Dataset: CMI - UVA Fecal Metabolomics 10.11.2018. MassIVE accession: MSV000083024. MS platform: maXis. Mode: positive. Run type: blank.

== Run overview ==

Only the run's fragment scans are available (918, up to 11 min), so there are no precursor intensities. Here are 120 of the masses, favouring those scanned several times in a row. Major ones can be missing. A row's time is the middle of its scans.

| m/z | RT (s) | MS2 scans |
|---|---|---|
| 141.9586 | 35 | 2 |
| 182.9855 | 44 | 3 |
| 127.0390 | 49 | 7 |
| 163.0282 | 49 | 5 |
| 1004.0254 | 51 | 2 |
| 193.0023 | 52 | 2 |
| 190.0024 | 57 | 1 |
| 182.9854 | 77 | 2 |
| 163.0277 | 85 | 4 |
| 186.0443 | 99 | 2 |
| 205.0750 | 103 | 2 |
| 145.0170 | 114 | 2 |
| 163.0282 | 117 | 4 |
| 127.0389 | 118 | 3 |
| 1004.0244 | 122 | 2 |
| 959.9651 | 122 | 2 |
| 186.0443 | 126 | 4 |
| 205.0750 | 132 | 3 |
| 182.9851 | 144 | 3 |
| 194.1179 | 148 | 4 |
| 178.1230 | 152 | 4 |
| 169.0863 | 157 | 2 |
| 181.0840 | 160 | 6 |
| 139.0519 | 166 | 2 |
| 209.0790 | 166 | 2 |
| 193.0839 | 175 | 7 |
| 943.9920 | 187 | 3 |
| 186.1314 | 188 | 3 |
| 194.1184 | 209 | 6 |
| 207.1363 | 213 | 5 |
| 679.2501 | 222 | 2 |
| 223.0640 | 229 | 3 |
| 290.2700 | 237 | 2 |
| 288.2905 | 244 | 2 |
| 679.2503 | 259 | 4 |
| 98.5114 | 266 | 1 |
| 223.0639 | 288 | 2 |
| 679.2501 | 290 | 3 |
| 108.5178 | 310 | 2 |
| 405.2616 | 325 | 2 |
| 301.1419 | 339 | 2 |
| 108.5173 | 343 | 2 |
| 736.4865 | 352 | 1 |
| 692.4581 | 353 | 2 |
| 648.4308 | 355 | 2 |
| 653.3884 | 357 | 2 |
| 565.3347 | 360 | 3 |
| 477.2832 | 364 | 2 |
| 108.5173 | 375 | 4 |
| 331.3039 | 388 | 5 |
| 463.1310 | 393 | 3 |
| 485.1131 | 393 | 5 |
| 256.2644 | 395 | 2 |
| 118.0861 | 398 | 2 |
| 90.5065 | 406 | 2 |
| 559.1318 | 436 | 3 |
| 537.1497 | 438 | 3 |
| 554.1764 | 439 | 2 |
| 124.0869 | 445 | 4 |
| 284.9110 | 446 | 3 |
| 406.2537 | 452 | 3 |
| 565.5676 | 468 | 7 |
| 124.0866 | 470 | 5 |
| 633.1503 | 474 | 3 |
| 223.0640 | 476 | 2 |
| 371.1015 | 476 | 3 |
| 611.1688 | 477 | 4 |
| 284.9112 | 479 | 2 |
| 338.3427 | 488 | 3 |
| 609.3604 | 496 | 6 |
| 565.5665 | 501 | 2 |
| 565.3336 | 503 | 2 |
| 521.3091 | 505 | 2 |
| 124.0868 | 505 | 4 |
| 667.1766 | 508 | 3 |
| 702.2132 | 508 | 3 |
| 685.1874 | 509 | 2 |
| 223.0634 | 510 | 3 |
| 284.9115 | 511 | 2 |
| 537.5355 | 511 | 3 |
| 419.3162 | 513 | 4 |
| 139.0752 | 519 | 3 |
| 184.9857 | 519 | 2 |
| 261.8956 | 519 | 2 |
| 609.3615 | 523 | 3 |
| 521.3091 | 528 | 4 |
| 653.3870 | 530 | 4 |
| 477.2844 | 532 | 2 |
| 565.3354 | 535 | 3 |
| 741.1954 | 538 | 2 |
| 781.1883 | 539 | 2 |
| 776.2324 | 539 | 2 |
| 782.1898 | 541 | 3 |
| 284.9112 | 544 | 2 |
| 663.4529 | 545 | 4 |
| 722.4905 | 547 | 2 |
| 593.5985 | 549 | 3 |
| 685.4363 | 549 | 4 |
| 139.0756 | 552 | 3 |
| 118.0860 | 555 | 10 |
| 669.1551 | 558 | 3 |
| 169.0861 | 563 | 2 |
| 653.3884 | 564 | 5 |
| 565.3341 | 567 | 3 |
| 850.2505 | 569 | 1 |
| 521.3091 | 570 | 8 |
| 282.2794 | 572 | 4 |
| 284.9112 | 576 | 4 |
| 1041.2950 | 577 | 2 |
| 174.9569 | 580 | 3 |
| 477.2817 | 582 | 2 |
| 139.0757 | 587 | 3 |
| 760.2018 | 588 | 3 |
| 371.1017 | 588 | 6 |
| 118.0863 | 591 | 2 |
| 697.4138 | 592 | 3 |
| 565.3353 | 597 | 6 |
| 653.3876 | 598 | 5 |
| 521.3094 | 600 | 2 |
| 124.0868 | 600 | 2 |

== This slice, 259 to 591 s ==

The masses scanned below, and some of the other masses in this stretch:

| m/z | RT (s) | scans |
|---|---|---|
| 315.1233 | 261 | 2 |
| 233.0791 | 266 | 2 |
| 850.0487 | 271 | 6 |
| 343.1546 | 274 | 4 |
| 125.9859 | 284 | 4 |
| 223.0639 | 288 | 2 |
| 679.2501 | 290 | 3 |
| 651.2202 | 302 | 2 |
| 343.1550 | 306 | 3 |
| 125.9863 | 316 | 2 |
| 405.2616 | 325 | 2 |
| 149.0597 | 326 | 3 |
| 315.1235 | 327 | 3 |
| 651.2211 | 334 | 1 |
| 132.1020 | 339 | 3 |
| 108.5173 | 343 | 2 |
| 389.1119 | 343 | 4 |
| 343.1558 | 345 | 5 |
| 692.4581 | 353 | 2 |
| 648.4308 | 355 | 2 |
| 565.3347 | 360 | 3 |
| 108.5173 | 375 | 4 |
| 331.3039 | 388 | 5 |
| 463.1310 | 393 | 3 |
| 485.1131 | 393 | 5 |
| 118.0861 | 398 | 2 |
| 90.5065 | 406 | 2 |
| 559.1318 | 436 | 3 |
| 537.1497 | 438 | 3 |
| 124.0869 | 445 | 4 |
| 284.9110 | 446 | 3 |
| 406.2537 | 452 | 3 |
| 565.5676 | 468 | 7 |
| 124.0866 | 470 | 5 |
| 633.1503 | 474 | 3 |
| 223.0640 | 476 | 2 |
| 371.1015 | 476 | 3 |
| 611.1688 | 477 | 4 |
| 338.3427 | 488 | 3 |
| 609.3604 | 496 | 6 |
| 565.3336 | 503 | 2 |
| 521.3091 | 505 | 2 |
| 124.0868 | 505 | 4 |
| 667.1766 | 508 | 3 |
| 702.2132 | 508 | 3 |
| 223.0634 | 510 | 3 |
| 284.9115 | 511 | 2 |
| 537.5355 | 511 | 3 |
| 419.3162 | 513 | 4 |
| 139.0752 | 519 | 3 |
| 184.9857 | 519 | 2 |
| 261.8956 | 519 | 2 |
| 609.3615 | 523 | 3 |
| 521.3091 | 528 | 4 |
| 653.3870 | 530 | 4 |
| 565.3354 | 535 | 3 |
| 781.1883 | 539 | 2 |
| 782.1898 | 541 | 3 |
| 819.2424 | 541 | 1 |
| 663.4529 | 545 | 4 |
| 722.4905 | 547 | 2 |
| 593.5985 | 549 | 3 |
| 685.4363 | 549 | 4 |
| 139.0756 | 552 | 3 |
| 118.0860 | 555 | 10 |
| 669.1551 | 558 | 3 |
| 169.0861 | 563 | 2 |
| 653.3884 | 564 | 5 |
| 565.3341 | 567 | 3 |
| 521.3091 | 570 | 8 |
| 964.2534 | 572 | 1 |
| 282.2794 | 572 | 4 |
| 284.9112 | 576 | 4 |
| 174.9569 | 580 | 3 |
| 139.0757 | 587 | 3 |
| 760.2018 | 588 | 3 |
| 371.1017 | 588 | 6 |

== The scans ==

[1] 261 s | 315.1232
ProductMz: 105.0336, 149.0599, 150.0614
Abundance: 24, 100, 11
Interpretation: [M+H]+ of C18H18O5; a weak lead is Diethylene glycol dibenzoate, O=C(OCCOCCOC(=O)c1ccccc1)c1ccccc1 or something close to it. This scan alone may not settle the call.
Candidates for C18H18O5 [M+H]+, with the chance of each: Diethylene glycol dibenzoate, O=C(OCCOCCOC(=O)c1ccccc1)c1ccccc1: 39%; not listed: 61%
Peak assignments: 149.0599 C9H9O2+ (C9H10O3 lost); 105.0336 C7H5O+

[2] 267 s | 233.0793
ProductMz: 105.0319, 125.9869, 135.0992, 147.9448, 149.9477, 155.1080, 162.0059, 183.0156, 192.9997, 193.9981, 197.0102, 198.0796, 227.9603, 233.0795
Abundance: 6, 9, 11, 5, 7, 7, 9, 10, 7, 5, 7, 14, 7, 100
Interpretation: Ion formula probably C11H14NaO4+. This scan alone may not settle the call.

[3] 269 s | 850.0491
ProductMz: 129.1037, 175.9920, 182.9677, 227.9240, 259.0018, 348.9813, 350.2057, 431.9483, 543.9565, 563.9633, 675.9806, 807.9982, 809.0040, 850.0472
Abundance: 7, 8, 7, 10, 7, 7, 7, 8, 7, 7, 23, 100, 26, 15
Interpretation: Mass differences fit C3H6 to 807.9982. Low-mass fragments fit 129.1037 C6H13N2O+. No confident formula. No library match.

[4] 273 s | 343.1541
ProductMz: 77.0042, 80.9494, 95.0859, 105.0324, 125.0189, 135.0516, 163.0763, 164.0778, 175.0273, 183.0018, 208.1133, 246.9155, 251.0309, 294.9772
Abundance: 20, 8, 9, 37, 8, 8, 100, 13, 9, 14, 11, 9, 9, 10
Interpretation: Tentatively Di(propylene glycol) dibenzoate, CC(COCC(C)OC(=O)c1ccccc1)OC(=O)c1ccccc1 (C20H22O5, [M+H]+).
Candidates for C20H22O5 [M+H]+, with the chance of each: Di(propylene glycol) dibenzoate, CC(COCC(C)OC(=O)c1ccccc1)OC(=O)c1ccccc1: 54%; 2-(2-benzoyloxypropoxy)propyl benzoate, CC(COC(=O)c1ccccc1)OCC(C)OC(=O)c1ccccc1: 7%; 3-(3-benzoyloxypropoxy)propyl benzoate, O=C(OCCCOCCCOC(=O)c1ccccc1)c1ccccc1: 6%; not listed: 33%
Peak assignments: 163.0763 C10H11O2+ (C10H12O3 lost); 105.0324 C7H5O+; 95.0859 C7H11+

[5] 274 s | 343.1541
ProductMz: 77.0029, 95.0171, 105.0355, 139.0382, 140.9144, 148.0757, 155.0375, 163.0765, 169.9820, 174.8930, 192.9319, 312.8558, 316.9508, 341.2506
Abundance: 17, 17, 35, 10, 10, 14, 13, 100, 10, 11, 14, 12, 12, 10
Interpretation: [M+H]+ of C20H22O5; probably Di(propylene glycol) dibenzoate, CC(COCC(C)OC(=O)c1ccccc1)OC(=O)c1ccccc1 or a near isomer. Much of the strong signal is not assigned to this ion.

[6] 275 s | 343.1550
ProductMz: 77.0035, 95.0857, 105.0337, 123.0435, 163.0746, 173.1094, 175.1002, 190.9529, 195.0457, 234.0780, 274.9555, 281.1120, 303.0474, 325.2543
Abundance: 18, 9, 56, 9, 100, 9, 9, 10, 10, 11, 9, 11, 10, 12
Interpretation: Tentatively Di(propylene glycol) dibenzoate, CC(COCC(C)OC(=O)c1ccccc1)OC(=O)c1ccccc1 (C20H22O5, [M+H]+).
Candidates for C20H22O5 [M+H]+, with the chance of each: Di(propylene glycol) dibenzoate, CC(COCC(C)OC(=O)c1ccccc1)OC(=O)c1ccccc1: 51%; 3-(3-benzoyloxypropoxy)propyl benzoate, O=C(OCCCOCCCOC(=O)c1ccccc1)c1ccccc1: 12%; 2-(2-benzoyloxypropoxy)propyl benzoate, CC(COC(=O)c1ccccc1)OCC(C)OC(=O)c1ccccc1: 6%; not listed: 31%
Peak assignments: 195.0457 C13H7O2+ (C7H16O3 lost); 163.0746 C10H11O2+ (C10H12O3 lost); 123.0435 C7H7O2+; 105.0337 C7H5O+; 95.0857 C7H11+

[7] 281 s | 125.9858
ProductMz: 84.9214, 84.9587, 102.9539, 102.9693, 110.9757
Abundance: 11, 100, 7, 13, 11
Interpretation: Reads as calcium adduct ion (CaC3H4NO2+).

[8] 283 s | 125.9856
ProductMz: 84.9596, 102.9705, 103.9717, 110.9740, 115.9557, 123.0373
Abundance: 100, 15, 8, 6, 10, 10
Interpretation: Reads as calcium adduct ion (CaC3H4NO2+).

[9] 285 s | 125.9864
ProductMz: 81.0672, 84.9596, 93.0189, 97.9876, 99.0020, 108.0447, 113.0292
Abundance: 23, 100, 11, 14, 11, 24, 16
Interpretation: Likely inorganic or metal-containing ion.

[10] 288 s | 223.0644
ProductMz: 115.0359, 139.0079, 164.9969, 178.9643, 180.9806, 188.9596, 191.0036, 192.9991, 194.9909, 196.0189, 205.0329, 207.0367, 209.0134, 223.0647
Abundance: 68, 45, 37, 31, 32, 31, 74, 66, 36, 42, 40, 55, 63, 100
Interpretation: Ion formula probably C9H19S3+. This scan alone may not settle the call. Much of the strong signal is not assigned to this ion.

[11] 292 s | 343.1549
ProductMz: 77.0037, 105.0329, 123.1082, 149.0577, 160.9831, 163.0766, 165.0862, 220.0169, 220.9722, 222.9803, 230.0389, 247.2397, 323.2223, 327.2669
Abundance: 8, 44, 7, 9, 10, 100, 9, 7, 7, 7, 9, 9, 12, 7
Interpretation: Tentatively Di(propylene glycol) dibenzoate, CC(COCC(C)OC(=O)c1ccccc1)OC(=O)c1ccccc1 (C20H22O5, [M+H]+).
Candidates for C20H22O5 [M+H]+, with the chance of each: Di(propylene glycol) dibenzoate, CC(COCC(C)OC(=O)c1ccccc1)OC(=O)c1ccccc1: 57%; 3-(3-benzoyloxypropoxy)propyl benzoate, O=C(OCCCOCCCOC(=O)c1ccccc1)c1ccccc1: 10%; 2-(2-benzoyloxypropoxy)propyl benzoate, CC(COC(=O)c1ccccc1)OCC(C)OC(=O)c1ccccc1: 9%; not listed: 24%
Peak assignments: 163.0766 C10H11O2+ (C10H12O3 lost); 105.0329 C7H5O+

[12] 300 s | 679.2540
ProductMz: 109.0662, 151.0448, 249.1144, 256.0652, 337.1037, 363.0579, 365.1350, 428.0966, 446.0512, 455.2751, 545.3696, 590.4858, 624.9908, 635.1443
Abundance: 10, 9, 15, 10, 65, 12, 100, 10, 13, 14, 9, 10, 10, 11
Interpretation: Ion formula probably C38H40NaO10+. Another ion of the same compound would help confirm this.
Peak assignments: 249.1144 C14H17O4+; 109.0662 C7H9O+

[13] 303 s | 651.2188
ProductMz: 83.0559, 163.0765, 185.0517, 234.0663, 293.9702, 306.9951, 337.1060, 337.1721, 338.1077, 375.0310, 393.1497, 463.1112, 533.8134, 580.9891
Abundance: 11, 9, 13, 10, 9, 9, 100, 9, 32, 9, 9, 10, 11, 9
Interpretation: Ion formula probably C36H36NaO10+. This scan alone may not settle the call.
Peak assignments: 375.0310 C15H12NaO10+; 163.0765 C10H11O2+

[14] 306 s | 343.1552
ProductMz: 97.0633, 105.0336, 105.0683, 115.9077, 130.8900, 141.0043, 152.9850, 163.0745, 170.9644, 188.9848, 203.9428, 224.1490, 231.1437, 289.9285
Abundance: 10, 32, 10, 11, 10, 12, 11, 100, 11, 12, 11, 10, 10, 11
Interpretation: [M+H]+ of C20H22O5; probably Di(propylene glycol) dibenzoate, CC(COCC(C)OC(=O)c1ccccc1)OC(=O)c1ccccc1 or a near isomer.
Candidates for C20H22O5 [M+H]+, with the chance of each: Di(propylene glycol) dibenzoate, CC(COCC(C)OC(=O)c1ccccc1)OC(=O)c1ccccc1: 43%; 2-(2-benzoyloxypropoxy)propyl benzoate, CC(COC(=O)c1ccccc1)OCC(C)OC(=O)c1ccccc1: 6%; 3-(3-benzoyloxypropoxy)propyl benzoate, O=C(OCCCOCCCOC(=O)c1ccccc1)c1ccccc1: 5%; not listed: 46%
Peak assignments: 163.0745 C10H11O2+ (C10H12O3 lost); 105.0336 C7H5O+

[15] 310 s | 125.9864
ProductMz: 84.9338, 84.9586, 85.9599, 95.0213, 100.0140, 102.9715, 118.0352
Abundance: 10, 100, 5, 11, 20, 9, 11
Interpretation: Likely inorganic or metal-containing ion. This scan alone may not settle the call.

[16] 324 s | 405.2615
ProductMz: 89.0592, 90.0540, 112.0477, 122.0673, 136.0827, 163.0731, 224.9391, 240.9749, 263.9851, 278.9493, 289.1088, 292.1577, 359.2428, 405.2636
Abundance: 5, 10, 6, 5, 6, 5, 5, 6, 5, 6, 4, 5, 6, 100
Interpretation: Low-mass fragments fit 90.0540 C3H8NO2+, 89.0592 C4H9O2+. Commonly read as 89.0592 (polyethylene glycol unit), though other structures fit. No confident formula. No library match.

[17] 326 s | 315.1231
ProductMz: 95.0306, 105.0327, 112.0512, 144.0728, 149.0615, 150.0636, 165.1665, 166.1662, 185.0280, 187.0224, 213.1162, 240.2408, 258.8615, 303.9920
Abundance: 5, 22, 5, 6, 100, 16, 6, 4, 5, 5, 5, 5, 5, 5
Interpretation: Ion formula C18H19O5+; adduct and structure open. This scan alone may not settle the call. Much of the strong signal is not assigned to this ion.

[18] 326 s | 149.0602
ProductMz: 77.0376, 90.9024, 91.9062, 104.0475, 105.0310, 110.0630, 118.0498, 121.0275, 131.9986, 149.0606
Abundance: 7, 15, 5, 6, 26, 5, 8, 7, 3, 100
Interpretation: C9H9O2+; most likely C9H8O2 as [M+H]+. No structure assigned.

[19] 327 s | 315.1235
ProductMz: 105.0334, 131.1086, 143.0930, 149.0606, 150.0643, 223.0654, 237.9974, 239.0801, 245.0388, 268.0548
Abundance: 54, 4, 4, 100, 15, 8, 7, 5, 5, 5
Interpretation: [M+H]+ of C18H18O5; a weak lead is Diethylene glycol dibenzoate, O=C(OCCOCCOC(=O)c1ccccc1)c1ccccc1 or something close to it. This scan alone may not settle the call.
Candidates for C18H18O5 [M+H]+, with the chance of each: Diethylene glycol dibenzoate, O=C(OCCOCCOC(=O)c1ccccc1)c1ccccc1: 39%; not listed: 61%
Peak assignments: 149.0606 C9H9O2+ (C9H10O3 lost); 105.0334 C7H5O+

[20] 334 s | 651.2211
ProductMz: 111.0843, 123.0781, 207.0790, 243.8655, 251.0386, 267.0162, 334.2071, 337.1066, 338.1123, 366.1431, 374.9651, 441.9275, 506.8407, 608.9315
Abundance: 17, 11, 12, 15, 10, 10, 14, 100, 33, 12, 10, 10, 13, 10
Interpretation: Tentatively Diethylene glycol dibenzoate, O=C(OCCOCCOC(=O)c1ccccc1)c1ccccc1 (C18H18O5, [2M+Na]+). Another ion of the same compound would help confirm this.
Peak assignments: 366.1431 C20H23NaO5+•; 207.0790 C13H12NaO+; 123.0781 C6H12NaO+

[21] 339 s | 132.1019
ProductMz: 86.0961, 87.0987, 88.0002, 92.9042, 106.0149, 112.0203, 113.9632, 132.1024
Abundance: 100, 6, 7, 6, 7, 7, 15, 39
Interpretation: C6H14NO2+; most likely C6H13NO2 as [M+H]+. No structure assigned. This scan alone may not settle the call.
Candidates for C6H13NO2 [M+H]+, with the chance of each: Isoleucine, CCC(C)C(N)C(=O)O: 23%; Leucine, CC(C)CC(N)C(=O)O: 5%; not listed: 72%
Peak assignments: 132.1024 precursor; 86.0961 C5H12N+ (CH2O2 lost)

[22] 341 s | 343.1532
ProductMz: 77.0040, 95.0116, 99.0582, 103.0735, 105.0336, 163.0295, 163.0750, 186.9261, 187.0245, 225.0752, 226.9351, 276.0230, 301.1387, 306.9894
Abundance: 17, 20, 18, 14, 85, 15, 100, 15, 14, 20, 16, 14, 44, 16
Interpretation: [M+H]+ of C20H22O5; probably Di(propylene glycol) dibenzoate, CC(COCC(C)OC(=O)c1ccccc1)OC(=O)c1ccccc1 or a near isomer. Much of the strong signal is not assigned to this ion.

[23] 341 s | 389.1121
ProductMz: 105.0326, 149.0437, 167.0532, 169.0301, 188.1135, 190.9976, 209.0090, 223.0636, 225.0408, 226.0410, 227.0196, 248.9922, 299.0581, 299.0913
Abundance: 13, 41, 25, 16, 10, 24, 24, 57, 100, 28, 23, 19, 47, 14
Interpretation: Likely siloxane background ion.

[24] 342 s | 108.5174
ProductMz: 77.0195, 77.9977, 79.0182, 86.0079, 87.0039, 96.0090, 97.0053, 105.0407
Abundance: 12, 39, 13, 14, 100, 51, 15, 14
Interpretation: No confident formula. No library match.

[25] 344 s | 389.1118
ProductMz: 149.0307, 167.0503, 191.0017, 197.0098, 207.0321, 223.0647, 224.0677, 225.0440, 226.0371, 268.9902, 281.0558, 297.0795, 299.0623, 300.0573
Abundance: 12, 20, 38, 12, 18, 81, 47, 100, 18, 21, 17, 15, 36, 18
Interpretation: Likely siloxane background ion.

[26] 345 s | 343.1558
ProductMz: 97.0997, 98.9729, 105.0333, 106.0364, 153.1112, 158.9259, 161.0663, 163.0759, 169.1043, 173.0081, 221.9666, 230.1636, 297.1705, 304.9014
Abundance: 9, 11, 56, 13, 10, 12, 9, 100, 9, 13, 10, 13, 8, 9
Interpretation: [M+H]+ of C20H22O5; probably Di(propylene glycol) dibenzoate, CC(COCC(C)OC(=O)c1ccccc1)OC(=O)c1ccccc1 or a near isomer.
Candidates for C20H22O5 [M+H]+, with the chance of each: Di(propylene glycol) dibenzoate, CC(COCC(C)OC(=O)c1ccccc1)OC(=O)c1ccccc1: 43%; 2-(2-benzoyloxypropoxy)propyl benzoate, CC(COC(=O)c1ccccc1)OCC(C)OC(=O)c1ccccc1: 23%; 3-(3-benzoyloxypropoxy)propyl benzoate, O=C(OCCCOCCCOC(=O)c1ccccc1)c1ccccc1: 8%; not listed: 26%
Peak assignments: 163.0759 C10H11O2+ (C10H12O3 lost); 105.0333 C7H5O+

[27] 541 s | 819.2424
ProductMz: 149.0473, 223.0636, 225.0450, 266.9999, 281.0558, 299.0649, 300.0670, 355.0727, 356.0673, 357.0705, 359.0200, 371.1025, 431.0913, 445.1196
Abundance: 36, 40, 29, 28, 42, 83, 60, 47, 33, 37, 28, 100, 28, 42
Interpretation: Likely siloxane background ion. This scan alone may not settle the call.

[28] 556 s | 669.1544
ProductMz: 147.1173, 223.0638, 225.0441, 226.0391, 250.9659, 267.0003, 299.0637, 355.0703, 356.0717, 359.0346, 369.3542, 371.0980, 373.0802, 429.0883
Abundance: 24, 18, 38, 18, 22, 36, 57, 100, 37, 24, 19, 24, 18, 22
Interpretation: Low-mass fragments fit 147.1173 C11H15+. No confident formula. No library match.

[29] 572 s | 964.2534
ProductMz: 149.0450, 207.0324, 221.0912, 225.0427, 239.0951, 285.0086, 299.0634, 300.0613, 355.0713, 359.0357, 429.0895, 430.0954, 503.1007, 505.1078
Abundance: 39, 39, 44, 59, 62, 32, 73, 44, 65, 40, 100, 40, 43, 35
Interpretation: Likely siloxane background ion.

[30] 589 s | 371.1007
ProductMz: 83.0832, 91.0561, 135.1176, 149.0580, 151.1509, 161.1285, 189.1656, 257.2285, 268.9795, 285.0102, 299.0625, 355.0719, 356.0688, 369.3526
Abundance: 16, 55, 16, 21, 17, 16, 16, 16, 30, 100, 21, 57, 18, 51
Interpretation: Low-mass fragments fit 135.1176 C10H15+. No confident formula. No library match.

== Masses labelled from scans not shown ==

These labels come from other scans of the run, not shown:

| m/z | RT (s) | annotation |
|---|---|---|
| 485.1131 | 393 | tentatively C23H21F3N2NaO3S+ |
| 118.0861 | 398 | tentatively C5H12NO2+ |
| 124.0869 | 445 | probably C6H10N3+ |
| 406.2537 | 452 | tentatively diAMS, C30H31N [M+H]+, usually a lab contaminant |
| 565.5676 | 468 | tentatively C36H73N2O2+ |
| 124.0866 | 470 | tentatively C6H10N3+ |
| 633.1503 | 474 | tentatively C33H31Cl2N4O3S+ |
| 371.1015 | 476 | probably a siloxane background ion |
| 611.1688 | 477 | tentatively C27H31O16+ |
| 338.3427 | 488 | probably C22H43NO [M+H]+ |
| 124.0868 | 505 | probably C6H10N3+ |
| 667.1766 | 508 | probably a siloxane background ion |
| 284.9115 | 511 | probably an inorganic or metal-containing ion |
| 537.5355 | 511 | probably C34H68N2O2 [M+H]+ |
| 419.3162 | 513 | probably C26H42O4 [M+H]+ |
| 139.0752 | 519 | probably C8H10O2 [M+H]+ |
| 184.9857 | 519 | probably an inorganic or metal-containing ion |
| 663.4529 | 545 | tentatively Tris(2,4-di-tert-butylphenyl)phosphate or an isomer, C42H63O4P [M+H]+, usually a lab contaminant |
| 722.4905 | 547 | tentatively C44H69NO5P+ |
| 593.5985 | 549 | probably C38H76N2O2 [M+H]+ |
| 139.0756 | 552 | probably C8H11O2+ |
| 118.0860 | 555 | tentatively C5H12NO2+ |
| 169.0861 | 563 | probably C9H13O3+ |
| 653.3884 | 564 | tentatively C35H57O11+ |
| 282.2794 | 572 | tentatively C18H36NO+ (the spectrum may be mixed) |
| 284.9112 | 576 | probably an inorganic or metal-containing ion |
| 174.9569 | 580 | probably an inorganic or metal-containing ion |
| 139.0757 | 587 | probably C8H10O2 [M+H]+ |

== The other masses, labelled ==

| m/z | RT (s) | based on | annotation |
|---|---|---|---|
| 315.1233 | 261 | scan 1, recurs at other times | tentatively Diethylene glycol dibenzoate or an isomer, C18H18O5 [M+H]+, usually a lab contaminant (perhaps background, or a peak's tail) |
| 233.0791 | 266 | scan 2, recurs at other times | tentatively C11H14NaO4+ (perhaps background, or a peak's tail) |
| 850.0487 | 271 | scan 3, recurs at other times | not assigned (perhaps background, or a peak's tail) |
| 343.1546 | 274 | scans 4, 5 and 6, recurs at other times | likely Di(propylene glycol) dibenzoate or an isomer, C20H22O5 [M+H]+ (the spectrum may be mixed), usually a lab contaminant (perhaps background, or a peak's tail) |
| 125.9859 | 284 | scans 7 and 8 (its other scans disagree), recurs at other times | probably a calcium adduct ion (perhaps background, or a peak's tail) |
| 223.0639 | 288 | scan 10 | tentatively C9H19S3+ (the spectrum may be mixed) |
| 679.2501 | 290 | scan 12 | tentatively C38H40NaO10+ |
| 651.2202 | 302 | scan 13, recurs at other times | tentatively C36H36NaO10+ (perhaps background, or a peak's tail) |
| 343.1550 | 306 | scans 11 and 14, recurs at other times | likely Di(propylene glycol) dibenzoate or an isomer, C20H22O5 [M+H]+, usually a lab contaminant (perhaps background, or a peak's tail) |
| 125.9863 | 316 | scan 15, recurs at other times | probably an inorganic or metal-containing ion (perhaps background, or a peak's tail) |
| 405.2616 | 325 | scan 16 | not assigned |
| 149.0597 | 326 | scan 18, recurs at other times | probably C9H8O2 [M+H]+ (perhaps background, or a peak's tail) |
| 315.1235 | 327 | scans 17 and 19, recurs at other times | tentatively Diethylene glycol dibenzoate or an isomer, C18H18O5 [M+H]+, usually a lab contaminant (perhaps background, or a peak's tail) |
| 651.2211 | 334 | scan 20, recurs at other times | tentatively Diethylene glycol dibenzoate, C18H18O5 [2M+Na]+, usually a lab contaminant (perhaps background, or a peak's tail) |
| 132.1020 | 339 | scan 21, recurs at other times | probably C6H13NO2 [M+H]+ (perhaps background, or a peak's tail) |
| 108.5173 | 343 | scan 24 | not assigned |
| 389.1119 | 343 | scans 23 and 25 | probably a siloxane background ion |
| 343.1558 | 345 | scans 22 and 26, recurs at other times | likely Di(propylene glycol) dibenzoate or an isomer, C20H22O5 [M+H]+ (the spectrum may be mixed), usually a lab contaminant (perhaps background, or a peak's tail) |
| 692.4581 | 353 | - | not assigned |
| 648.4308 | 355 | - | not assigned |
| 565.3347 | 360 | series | likely an ethoxylated polymer, in a series with steps of C2H4O |
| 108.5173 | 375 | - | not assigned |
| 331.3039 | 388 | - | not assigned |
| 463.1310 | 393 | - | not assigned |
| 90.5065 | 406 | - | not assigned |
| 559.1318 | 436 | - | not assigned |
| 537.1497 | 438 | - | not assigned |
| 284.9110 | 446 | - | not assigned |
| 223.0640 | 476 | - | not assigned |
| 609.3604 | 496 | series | likely an ethoxylated polymer, in a series with steps of C2H4O |
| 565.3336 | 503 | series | likely an ethoxylated polymer, in a series with steps of C2H4O |
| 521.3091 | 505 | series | likely an ethoxylated polymer, in a series with steps of C2H4O |
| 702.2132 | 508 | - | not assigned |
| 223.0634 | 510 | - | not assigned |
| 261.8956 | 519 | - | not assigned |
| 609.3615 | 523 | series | likely an ethoxylated polymer, in a series with steps of C2H4O |
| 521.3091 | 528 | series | likely an ethoxylated polymer, in a series with steps of C2H4O |
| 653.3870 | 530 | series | likely an ethoxylated polymer, in a series with steps of C2H4O |
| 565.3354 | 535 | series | likely an ethoxylated polymer, in a series with steps of C2H4O |
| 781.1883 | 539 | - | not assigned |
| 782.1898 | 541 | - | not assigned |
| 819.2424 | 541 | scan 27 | probably a siloxane background ion |
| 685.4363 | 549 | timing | probably [M+Na]+ of the molecule that gives 663.4529 (tentatively Tris(2,4-di-tert-butylphenyl)phosphate or an isomer), usually a lab contaminant |
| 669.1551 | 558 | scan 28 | not assigned |
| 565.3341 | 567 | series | likely an ethoxylated polymer, in a series with steps of C2H4O |
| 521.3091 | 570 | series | likely an ethoxylated polymer, in a series with steps of C2H4O |
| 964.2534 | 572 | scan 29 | probably a siloxane background ion |
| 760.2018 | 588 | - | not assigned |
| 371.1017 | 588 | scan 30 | not assigned |

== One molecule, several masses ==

- At 545 s, 2 masses probably come from one molecule, tentatively Tris(2,4-di-tert-butylphenyl)phosphate or an isomer (C42H63O4P), usually a lab contaminant: 663.4529 [M+H]+ and 685.4363 [M+Na]+.